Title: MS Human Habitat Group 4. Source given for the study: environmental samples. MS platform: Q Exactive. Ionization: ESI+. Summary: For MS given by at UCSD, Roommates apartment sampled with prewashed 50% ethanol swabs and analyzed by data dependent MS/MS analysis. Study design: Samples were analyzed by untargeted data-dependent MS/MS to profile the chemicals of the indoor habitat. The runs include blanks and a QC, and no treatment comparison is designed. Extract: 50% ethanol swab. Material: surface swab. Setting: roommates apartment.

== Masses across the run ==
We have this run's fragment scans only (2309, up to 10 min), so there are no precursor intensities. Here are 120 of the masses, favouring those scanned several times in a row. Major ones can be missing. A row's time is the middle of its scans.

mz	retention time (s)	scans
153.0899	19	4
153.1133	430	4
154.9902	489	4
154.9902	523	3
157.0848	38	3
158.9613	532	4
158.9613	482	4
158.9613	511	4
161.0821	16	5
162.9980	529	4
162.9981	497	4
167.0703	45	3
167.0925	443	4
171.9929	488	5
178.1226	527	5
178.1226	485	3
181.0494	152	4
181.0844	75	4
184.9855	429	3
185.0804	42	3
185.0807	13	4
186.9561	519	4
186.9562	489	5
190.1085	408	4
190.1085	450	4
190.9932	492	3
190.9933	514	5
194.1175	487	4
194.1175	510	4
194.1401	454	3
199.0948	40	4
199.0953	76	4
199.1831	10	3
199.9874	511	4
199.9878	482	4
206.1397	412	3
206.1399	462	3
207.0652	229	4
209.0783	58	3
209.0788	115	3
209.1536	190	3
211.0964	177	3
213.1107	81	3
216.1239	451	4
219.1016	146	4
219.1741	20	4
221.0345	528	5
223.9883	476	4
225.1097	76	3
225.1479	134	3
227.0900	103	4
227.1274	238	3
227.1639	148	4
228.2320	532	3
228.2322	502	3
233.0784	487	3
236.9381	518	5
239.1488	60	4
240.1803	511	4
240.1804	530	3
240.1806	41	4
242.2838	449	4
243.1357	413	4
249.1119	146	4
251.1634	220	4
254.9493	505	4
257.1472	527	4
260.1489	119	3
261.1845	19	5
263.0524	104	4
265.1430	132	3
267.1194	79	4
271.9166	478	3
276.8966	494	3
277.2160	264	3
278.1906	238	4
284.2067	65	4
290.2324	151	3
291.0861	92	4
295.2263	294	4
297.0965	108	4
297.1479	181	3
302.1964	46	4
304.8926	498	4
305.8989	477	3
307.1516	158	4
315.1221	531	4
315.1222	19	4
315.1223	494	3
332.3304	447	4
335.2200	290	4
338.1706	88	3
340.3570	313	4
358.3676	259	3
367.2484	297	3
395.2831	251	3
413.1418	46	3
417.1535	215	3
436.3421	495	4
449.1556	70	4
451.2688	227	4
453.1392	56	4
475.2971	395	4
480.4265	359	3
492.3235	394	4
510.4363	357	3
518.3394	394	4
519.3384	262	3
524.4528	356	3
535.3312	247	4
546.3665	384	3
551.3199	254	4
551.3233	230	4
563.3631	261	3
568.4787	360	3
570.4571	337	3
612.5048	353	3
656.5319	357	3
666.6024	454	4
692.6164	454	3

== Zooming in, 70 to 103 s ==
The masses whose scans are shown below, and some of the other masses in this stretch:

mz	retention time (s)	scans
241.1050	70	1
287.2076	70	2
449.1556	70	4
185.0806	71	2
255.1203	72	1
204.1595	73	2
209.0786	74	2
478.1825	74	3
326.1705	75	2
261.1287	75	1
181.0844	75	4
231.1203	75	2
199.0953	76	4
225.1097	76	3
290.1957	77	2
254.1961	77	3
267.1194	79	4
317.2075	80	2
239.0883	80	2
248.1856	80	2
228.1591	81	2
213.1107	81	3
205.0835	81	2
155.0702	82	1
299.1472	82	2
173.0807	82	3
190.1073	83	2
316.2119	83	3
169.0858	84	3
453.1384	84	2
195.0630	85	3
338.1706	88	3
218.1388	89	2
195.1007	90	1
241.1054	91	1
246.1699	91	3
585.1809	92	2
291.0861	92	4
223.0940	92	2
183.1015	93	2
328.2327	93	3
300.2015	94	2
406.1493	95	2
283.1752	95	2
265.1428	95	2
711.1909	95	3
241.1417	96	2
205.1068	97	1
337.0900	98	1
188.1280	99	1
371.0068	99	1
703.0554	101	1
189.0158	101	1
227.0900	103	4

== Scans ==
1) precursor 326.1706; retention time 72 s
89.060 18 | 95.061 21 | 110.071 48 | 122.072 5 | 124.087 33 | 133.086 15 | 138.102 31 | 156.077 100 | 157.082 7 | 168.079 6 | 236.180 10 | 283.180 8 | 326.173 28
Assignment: Ion C15H24N3O5+, likely [M+H]+ of C15H23N3O5; structure open. Confidence 0.85. Class: Carboxylic acids and derivatives.
Peak assignments: 89.060 = C4H9O2+ | 95.061 = C5H7N2+ | 110.071 = C5H8N3+ | 122.072 = C6H8N3+ | 124.087 = C6H10N3+ | 133.086 = C6H13O3+ | 138.102 = C7H12N3+ | 156.077 = C6H10N3O2+ | 326.173 = C15H24N3O5+ precursor
Candidates for C15H23N3O5 [M+H]+, with the chance of each: 0.13 O=C(O)CCCCCCCC(=O)NC(Cc1cnc[nH]1)C(=O)O (in silico) | 0.87 other

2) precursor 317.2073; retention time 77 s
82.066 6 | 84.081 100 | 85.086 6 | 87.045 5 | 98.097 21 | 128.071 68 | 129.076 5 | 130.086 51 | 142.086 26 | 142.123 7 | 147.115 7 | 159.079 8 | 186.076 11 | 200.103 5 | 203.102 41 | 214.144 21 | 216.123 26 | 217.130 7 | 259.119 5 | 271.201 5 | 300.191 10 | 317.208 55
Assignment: Formula candidates: C15H29N2O5+ 0.88. If right, neutral C15H28N2O5, [M+H]+. Assuming C15H29N2O5+: fragments: 271.201 C14H27N2O3+, 216.123 C10H18NO4+, 214.144 C11H20NO3+, 203.102 C8H15N2O4+, 186.076 C8H12NO4+, 142.123 C8H16NO+, 142.086 C7H12NO2+, 130.086 C6H12NO2+, 128.071 C6H10NO2+, 98.097 C6H12N+, 84.081 C5H10N+, 82.066 C5H8N+. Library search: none.

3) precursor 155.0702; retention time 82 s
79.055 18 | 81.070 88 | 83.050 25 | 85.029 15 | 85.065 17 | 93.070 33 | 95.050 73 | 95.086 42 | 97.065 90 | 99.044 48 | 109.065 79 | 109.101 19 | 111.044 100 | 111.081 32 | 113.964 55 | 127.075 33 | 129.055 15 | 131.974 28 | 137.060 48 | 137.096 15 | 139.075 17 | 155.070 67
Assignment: The ion is C8H11O3+. Confidence 1.00.
Peak assignments: 79.055 = C6H7+ (loss of C2H4O3) | 81.070 = C6H9+ (loss of C2H2O3) | 83.050 = C5H7O+ (loss of C3H4O2) | 85.029 = C4H5O2+ (loss of C4H6O) | 85.065 = C5H9O+ (loss of C3H2O2) | 93.070 = C7H9+ (loss of CH2O3) | 95.050 = C6H7O+ (loss of C2H4O2) | 97.065 = C6H9O+ (loss of C2H2O2) | 99.044 = C5H7O2+ (loss of C3H4O) | 109.065 = C7H9O+ (loss of CH2O2) | 111.044 = C6H7O2+ (loss of C2H4O) | 111.081 = C7H11O+ (loss of CO2) | 127.075 = C7H11O2+ (loss of CO) | 129.055 = C6H9O3+ (loss of C2H2) | 137.060 = C8H9O2+ (loss of H2O) | 155.070 = C8H11O3+ precursor

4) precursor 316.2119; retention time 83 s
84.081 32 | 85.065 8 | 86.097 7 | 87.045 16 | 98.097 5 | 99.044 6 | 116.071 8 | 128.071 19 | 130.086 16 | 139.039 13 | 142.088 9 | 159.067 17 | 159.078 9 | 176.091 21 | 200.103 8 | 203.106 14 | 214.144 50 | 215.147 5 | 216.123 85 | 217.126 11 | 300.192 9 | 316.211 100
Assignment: Ion C16H30NO5+, likely [M+H]+ of C16H29NO5; structure open. This scan alone may not settle the call. Confidence 0.77.
Peak assignments: 84.081 = C5H10N+ | 85.065 = C5H9O+ | 86.097 = C5H12N+ | 87.045 = C4H7O2+ | 98.097 = C6H12N+ | 99.044 = C5H7O2+ | 116.071 = C5H10NO2+ | 128.071 = C6H10NO2+ | 130.086 = C6H12NO2+ | 139.039 = C7H7O3+ | 176.091 = C7H14NO4+ | 214.144 = C11H20NO3+ | 216.123 = C10H18NO4+ | 316.211 = C16H30NO5+ precursor
Candidates for C16H29NO5 [M+H]+, with the chance of each: 0.28 COC(=O)CCC(=O)OCCN1C(C)(C)CC(O)CC1(C)C | 0.15 C=C(CC(=O)OC)OOCCN1C(C)(C)CC(O)CC1(C)C | 0.57 other

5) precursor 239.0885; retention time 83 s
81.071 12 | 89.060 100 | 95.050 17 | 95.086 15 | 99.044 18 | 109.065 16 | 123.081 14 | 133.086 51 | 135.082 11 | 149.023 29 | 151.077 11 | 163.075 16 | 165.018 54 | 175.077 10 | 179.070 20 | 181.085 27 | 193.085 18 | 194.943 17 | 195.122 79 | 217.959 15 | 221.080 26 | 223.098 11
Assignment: Low-mass fragments fit 133.086 C6H13O3+, 109.065 C7H9O+, 99.044 C5H7O2+, 95.086 C7H11+, 95.050 C6H7O+, 89.060 C4H9O2+. No confident formula. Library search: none.

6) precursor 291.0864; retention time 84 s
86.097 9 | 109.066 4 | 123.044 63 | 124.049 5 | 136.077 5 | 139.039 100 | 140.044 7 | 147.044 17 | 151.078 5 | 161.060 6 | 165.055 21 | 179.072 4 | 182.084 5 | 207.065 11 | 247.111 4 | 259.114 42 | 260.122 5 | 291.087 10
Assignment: Likely epicatechin, Oc1cc(O)c2c(c1)OC(c1ccc(O)c(O)c1)C(O)C2 (C15H14O6, [M+H]+). Confidence 0.81.
Peak assignments: 123.044 = C7H7O2+ | 139.039 = C7H7O3+ | 147.044 = C9H7O2+ | 161.060 = C10H9O2+ | 165.055 = C9H9O3+ | 207.065 = C11H11O4+ (loss of C4H4O2) | 291.087 = C15H15O6+ precursor
Candidates for C15H14O6 [M+H]+, with the chance of each: 0.81 epicatechin, Oc1cc(O)c2c(c1)OC(c1ccc(O)c(O)c1)C(O)C2 | 0.03 Oc1cc(O)c(CC2OC2c2ccc(O)c(O)c2)c(O)c1 | 0.16 other

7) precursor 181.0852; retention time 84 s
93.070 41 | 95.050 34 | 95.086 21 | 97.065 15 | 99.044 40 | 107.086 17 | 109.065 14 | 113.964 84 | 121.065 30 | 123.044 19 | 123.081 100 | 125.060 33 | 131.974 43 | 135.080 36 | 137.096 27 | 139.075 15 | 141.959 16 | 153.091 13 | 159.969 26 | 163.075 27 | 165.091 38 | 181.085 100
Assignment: Ion formula probably C10H13O3+. Confidence 0.88.
Peak assignments: 93.070 = C7H9+ (loss of C3H4O3) | 95.050 = C6H7O+ (loss of C4H6O2) | 95.086 = C7H11+ (loss of C3H2O3) | 97.065 = C6H9O+ (loss of C4H4O2) | 99.044 = C5H7O2+ (loss of C5H6O) | 107.086 = C8H11+ (loss of C2H2O3) | 109.065 = C7H9O+ (loss of C3H4O2) | 121.065 = C8H9O+ (loss of C2H4O2) | 123.044 = C7H7O2+ (loss of C3H6O) | 125.060 = C7H9O2+ (loss of C3H4O) | 135.080 = C9H11O+ (loss of CH2O2) | 137.096 = C9H13O+ (loss of CO2) | 139.075 = C8H11O2+ (loss of C2H2O) | 153.091 = C9H13O2+ (loss of CO) | 163.075 = C10H11O2+ (loss of H2O) | 181.085 = C10H13O3+ precursor

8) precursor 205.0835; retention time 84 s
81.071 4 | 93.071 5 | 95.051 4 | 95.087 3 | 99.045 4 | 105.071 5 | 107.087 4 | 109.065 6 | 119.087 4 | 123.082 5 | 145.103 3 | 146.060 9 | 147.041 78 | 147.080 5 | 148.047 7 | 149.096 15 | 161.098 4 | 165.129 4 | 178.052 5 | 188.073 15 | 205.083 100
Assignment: Ion C10H14NaO3+, likely [M+Na]+ of C10H14O3; structure open. Another ion of the same compound would help confirm this. Confidence 0.79.
Peak assignments: 109.065 = C7H9O+ (loss of C3H5NaO2) | 147.041 = C7H8NaO2+ (loss of C3H6O) | 147.080 = C10H11O+ | 205.083 = C10H14NaO3+ precursor

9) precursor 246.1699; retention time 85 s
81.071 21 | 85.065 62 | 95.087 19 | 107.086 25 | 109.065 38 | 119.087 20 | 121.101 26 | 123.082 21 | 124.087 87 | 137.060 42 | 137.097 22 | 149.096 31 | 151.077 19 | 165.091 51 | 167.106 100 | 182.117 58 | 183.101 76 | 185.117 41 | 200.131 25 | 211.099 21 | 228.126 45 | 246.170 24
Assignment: Ion formula probably C12H24NO4+.

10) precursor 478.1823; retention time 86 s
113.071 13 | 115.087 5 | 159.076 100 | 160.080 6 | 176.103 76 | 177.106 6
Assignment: Low-mass fragments fit 159.076 C6H11N2O3+, 115.087 C5H11N2O+, 113.071 C5H9N2O+. No confident formula. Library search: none.

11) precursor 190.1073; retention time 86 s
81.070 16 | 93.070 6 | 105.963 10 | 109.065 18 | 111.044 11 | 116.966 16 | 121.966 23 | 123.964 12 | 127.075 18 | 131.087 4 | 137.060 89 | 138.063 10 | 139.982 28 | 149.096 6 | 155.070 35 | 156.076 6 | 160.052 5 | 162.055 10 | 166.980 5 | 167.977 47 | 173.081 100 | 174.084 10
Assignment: Ion C8H16NO4+, likely [M+NH4]+ of C8H12O4; structure open. Confidence 0.96.
Peak assignments: 81.070 = C6H9+ | 93.070 = C7H9+ | 109.065 = C7H9O+ | 111.044 = C6H7O2+ | 127.075 = C7H11O2+ (loss of CH5NO2) | 137.060 = C8H9O2+ (loss of 2 H2O + NH3) | 155.070 = C8H11O3+ (loss of H2O + NH3) | 173.081 = C8H13O4+ (loss of NH3)

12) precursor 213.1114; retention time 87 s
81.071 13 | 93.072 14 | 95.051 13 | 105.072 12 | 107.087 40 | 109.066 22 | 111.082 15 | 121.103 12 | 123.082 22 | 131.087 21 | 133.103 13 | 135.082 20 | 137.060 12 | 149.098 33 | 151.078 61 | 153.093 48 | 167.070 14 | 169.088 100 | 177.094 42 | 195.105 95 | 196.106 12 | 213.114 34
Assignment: The ion is C11H17O4+. This scan alone may not settle the call. Much of the strong signal is not assigned to this ion.

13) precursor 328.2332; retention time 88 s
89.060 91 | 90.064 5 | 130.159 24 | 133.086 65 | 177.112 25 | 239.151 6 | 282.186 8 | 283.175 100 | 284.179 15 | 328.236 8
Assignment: Ion formula probably C14H34NO7+. Confidence 0.90.
Peak assignments: 89.060 = C4H9O2+ | 133.086 = C6H13O3+ | 177.112 = C8H17O4+ | 283.175 = C12H27O7+ (loss of C2H7N) | 328.236 = C14H34NO7+ precursor

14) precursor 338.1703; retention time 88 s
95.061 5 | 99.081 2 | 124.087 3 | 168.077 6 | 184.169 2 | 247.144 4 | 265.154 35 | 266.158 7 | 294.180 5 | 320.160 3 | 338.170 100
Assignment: Ion formula probably C16H24N3O5+. Confidence 0.66.
Peak assignments: 95.061 = C5H7N2+ | 99.081 = C6H11O+ | 124.087 = C6H10N3+ | 168.077 = C7H10N3O2+ | 247.144 = C14H19N2O2+ (loss of C2H5NO3) | 265.154 = C14H21N2O3+ (loss of C2H3NO2) | 294.180 = C15H24N3O3+ (loss of CO2) | 320.160 = C16H22N3O4+ (loss of H2O) | 338.170 = C16H24N3O5+ precursor

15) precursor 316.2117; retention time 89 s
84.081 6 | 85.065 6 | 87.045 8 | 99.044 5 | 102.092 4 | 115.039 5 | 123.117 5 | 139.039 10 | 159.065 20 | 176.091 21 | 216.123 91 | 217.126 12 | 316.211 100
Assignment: Tentatively COC(=O)CCC(=O)OCCN1C(C)(C)CC(O)CC1(C)C (C16H29NO5, [M+H]+). Confidence 0.64.
Peak assignments: 84.081 = C5H10N+ | 85.065 = C5H9O+ | 87.045 = C4H7O2+ | 99.044 = C5H7O2+ | 102.092 = C5H12NO+ | 115.039 = C5H7O3+ | 123.117 = C9H15+ | 139.039 = C7H7O3+ | 159.065 = C7H11O4+ | 176.091 = C7H14NO4+ | 216.123 = C10H18NO4+ | 316.211 = C16H30NO5+ precursor
Candidates for C16H29NO5 [M+H]+, with the chance of each: 0.64 COC(=O)CCC(=O)OCCN1C(C)(C)CC(O)CC1(C)C | 0.06 C=C(CC(=O)OC)OOCCN1C(C)(C)CC(O)CC1(C)C | 0.03 COC(=O)CCC(=O)OCCN1C(C)(C)CCC(O)C1(C)C | 0.27 other

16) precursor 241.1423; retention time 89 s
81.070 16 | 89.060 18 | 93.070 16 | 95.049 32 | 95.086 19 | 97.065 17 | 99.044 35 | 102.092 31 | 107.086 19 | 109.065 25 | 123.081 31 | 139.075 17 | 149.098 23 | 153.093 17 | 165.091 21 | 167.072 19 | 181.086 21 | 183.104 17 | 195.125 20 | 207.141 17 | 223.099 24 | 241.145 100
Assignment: The ion is C13H21O4+. This scan alone may not settle the call.

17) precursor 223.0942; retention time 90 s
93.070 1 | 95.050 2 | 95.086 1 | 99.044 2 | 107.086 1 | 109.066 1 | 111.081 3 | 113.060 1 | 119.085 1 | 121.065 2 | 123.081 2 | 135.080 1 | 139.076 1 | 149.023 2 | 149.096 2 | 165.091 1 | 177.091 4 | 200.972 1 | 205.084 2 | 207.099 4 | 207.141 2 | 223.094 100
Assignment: Ion formula probably C10H16NaO4+. Confidence 0.69.
Peak assignments: 93.070 = C7H9+ | 95.050 = C6H7O+ | 95.086 = C7H11+ | 99.044 = C5H7O2+ | 107.086 = C8H11+ | 111.081 = C7H11O+ | 113.060 = C6H9O2+ | 119.085 = C9H11+ | 121.065 = C8H9O+ | 135.080 = C9H11O+ | 139.076 = C8H11O2+ (loss of C2H5NaO2) | 149.096 = C10H13O+ | 165.091 = C10H13O2+ | 205.084 = C10H14NaO3+ (loss of H2O) | 223.094 = C10H16NaO4+ precursor

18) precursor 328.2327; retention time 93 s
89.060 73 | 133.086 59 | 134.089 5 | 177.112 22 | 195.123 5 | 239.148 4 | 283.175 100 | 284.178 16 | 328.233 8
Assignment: Tentatively CCOCCOCCOCCOCCOCCOCCO (C14H30O7, [M+NH4]+). Confidence 0.62.
Peak assignments: 89.060 = C4H9O2+ | 133.086 = C6H13O3+ | 177.112 = C8H17O4+ | 195.123 = C8H19O5+ | 239.148 = C10H23O6+ (loss of C4H11NO) | 283.175 = C12H27O7+ (loss of C2H7N) | 328.233 = C14H34NO7+ precursor
Candidates for C14H30O7 [M+NH4]+, with the chance of each: 0.62 CCOCCOCCOCCOCCOCCOCCO | 0.38 other

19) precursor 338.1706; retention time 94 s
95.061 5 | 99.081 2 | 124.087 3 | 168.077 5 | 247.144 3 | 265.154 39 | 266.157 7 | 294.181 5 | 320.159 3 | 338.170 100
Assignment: Ion formula probably C16H24N3O5+. Confidence 0.66.
Peak assignments: 95.061 = C5H7N2+ | 99.081 = C6H11O+ | 124.087 = C6H10N3+ | 168.077 = C7H10N3O2+ | 247.144 = C14H19N2O2+ (loss of C2H5NO3) | 265.154 = C14H21N2O3+ (loss of C2H3NO2) | 294.181 = C15H24N3O3+ (loss of CO2) | 338.170 = C16H24N3O5+ precursor

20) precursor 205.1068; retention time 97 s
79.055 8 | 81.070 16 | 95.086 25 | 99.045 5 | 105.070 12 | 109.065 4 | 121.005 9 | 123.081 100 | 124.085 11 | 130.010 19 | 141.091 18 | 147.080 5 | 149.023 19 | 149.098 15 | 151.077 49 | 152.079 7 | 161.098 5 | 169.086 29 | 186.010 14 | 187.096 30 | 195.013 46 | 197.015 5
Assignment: The ion is C9H17O5+. Another ion of the same compound would help confirm this. Confidence 0.98.
Peak assignments: 79.055 = C6H7+ | 81.070 = C6H9+ | 95.086 = C7H11+ | 99.045 = C5H7O2+ | 105.070 = C8H9+ | 109.065 = C7H9O+ | 141.091 = C8H13O2+ (loss of CH2O2 + H2O) | 169.086 = C9H13O3+ (loss of 2 H2O) | 187.096 = C9H15O4+ (loss of H2O)

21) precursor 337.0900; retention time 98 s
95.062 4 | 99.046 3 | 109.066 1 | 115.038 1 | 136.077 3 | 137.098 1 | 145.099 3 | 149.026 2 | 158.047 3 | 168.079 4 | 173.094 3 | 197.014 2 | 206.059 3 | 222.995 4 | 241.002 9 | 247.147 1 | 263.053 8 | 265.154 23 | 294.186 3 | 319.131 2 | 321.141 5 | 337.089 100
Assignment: Low-mass fragments fit 158.047 C7H4N5+. No confident formula. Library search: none.

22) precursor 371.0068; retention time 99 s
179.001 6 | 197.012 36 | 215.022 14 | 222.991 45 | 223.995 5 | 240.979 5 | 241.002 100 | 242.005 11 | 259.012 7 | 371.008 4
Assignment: Reads as metal adduct ion. Confidence 0.71.

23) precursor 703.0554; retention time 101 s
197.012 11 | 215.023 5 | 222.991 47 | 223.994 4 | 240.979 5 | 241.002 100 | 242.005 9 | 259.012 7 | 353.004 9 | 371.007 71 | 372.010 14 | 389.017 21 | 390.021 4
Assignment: Ion C19H22F3N2O23+; neutral C19H21F3N2O23, RDBE 9; structure open.

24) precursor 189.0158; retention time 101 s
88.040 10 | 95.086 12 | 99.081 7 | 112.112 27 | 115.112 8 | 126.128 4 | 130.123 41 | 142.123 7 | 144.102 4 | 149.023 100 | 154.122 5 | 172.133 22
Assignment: No confident formula. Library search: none.

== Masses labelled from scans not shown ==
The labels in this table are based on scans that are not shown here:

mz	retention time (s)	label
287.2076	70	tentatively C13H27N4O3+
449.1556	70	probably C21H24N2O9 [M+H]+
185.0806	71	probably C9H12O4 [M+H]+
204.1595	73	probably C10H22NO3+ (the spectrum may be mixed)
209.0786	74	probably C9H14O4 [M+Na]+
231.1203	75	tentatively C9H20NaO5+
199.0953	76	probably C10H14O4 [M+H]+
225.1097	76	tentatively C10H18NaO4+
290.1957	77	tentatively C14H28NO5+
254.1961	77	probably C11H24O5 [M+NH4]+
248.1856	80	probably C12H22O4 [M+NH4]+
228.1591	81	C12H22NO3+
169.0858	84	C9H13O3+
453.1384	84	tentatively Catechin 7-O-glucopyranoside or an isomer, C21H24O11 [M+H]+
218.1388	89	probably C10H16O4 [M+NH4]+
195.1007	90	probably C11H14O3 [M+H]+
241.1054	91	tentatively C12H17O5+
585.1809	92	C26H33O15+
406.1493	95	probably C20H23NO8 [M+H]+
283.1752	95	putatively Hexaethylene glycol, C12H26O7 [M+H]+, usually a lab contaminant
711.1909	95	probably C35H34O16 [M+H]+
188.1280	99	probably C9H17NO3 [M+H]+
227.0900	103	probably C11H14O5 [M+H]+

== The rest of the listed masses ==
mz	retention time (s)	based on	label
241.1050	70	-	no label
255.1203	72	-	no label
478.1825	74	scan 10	no label
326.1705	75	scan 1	probably C15H23N3O5 [M+H]+
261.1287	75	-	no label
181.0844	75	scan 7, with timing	probably [M+H-H2O]+ of the molecule that gives 199.0953 (C10H14O4)
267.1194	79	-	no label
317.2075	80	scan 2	no label
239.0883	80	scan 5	no label
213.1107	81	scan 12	probably C11H17O4+ (the spectrum may be mixed)
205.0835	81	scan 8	probably C10H14O3 [M+Na]+
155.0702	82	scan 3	C8H11O3+
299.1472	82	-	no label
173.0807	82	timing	probably [M+H]+ of the molecule that gives 190.1073 (C8H12O4)
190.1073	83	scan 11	probably C8H12O4 [M+NH4]+
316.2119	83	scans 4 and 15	tentatively COC(=O)CCC(=O)OCCN1C(C)(C)CC(O)CC1(C)C, C16H29NO5 [M+H]+, usually a lab contaminant
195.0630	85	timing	probably [M+Na]+ of the molecule that gives 190.1073 (C8H12O4)
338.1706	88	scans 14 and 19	tentatively C16H24N3O5+
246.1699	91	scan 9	tentatively C12H24NO4+
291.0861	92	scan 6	likely epicatechin, C15H14O6 [M+H]+
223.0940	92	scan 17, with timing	probably [M+Na]+ of the molecule that gives 218.1388 (C10H16O4)
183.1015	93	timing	probably [M+H-H2O]+ of the molecule that gives 218.1388 (C10H16O4)
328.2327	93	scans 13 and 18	tentatively CCOCCOCCOCCOCCOCCOCCO, C14H30O7 [M+NH4]+, usually a lab contaminant
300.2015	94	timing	probably [M+NH4]+ of the molecule that gives 283.1752 (putatively Hexaethylene glycol), usually a lab contaminant
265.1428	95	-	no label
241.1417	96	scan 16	probably C13H21O4+
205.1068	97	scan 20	probably C9H17O5+
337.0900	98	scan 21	no label
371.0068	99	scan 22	probably a metal adduct ion
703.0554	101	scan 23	C19H22F3N2O23+
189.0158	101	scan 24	no label

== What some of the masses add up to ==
- At 76 s, 2 masses probably come from one molecule, C10H14O4: 199.0953 [M+H]+ and 181.0844 [M+H-H2O]+.
- At 83 s, 3 masses probably come from one molecule, C8H12O4: 190.1073 [M+NH4]+, 173.0807 [M+H]+ and 195.0630 [M+Na]+.
- At 89 s, 3 masses probably come from one molecule, C10H16O4: 218.1388 [M+NH4]+, 223.0940 [M+Na]+ and 183.1015 [M+H-H2O]+.
- At 95 s, 2 masses probably come from one molecule, putatively Hexaethylene glycol (C12H26O7), usually a lab contaminant: 283.1752 [M+H]+ and 300.2015 [M+NH4]+.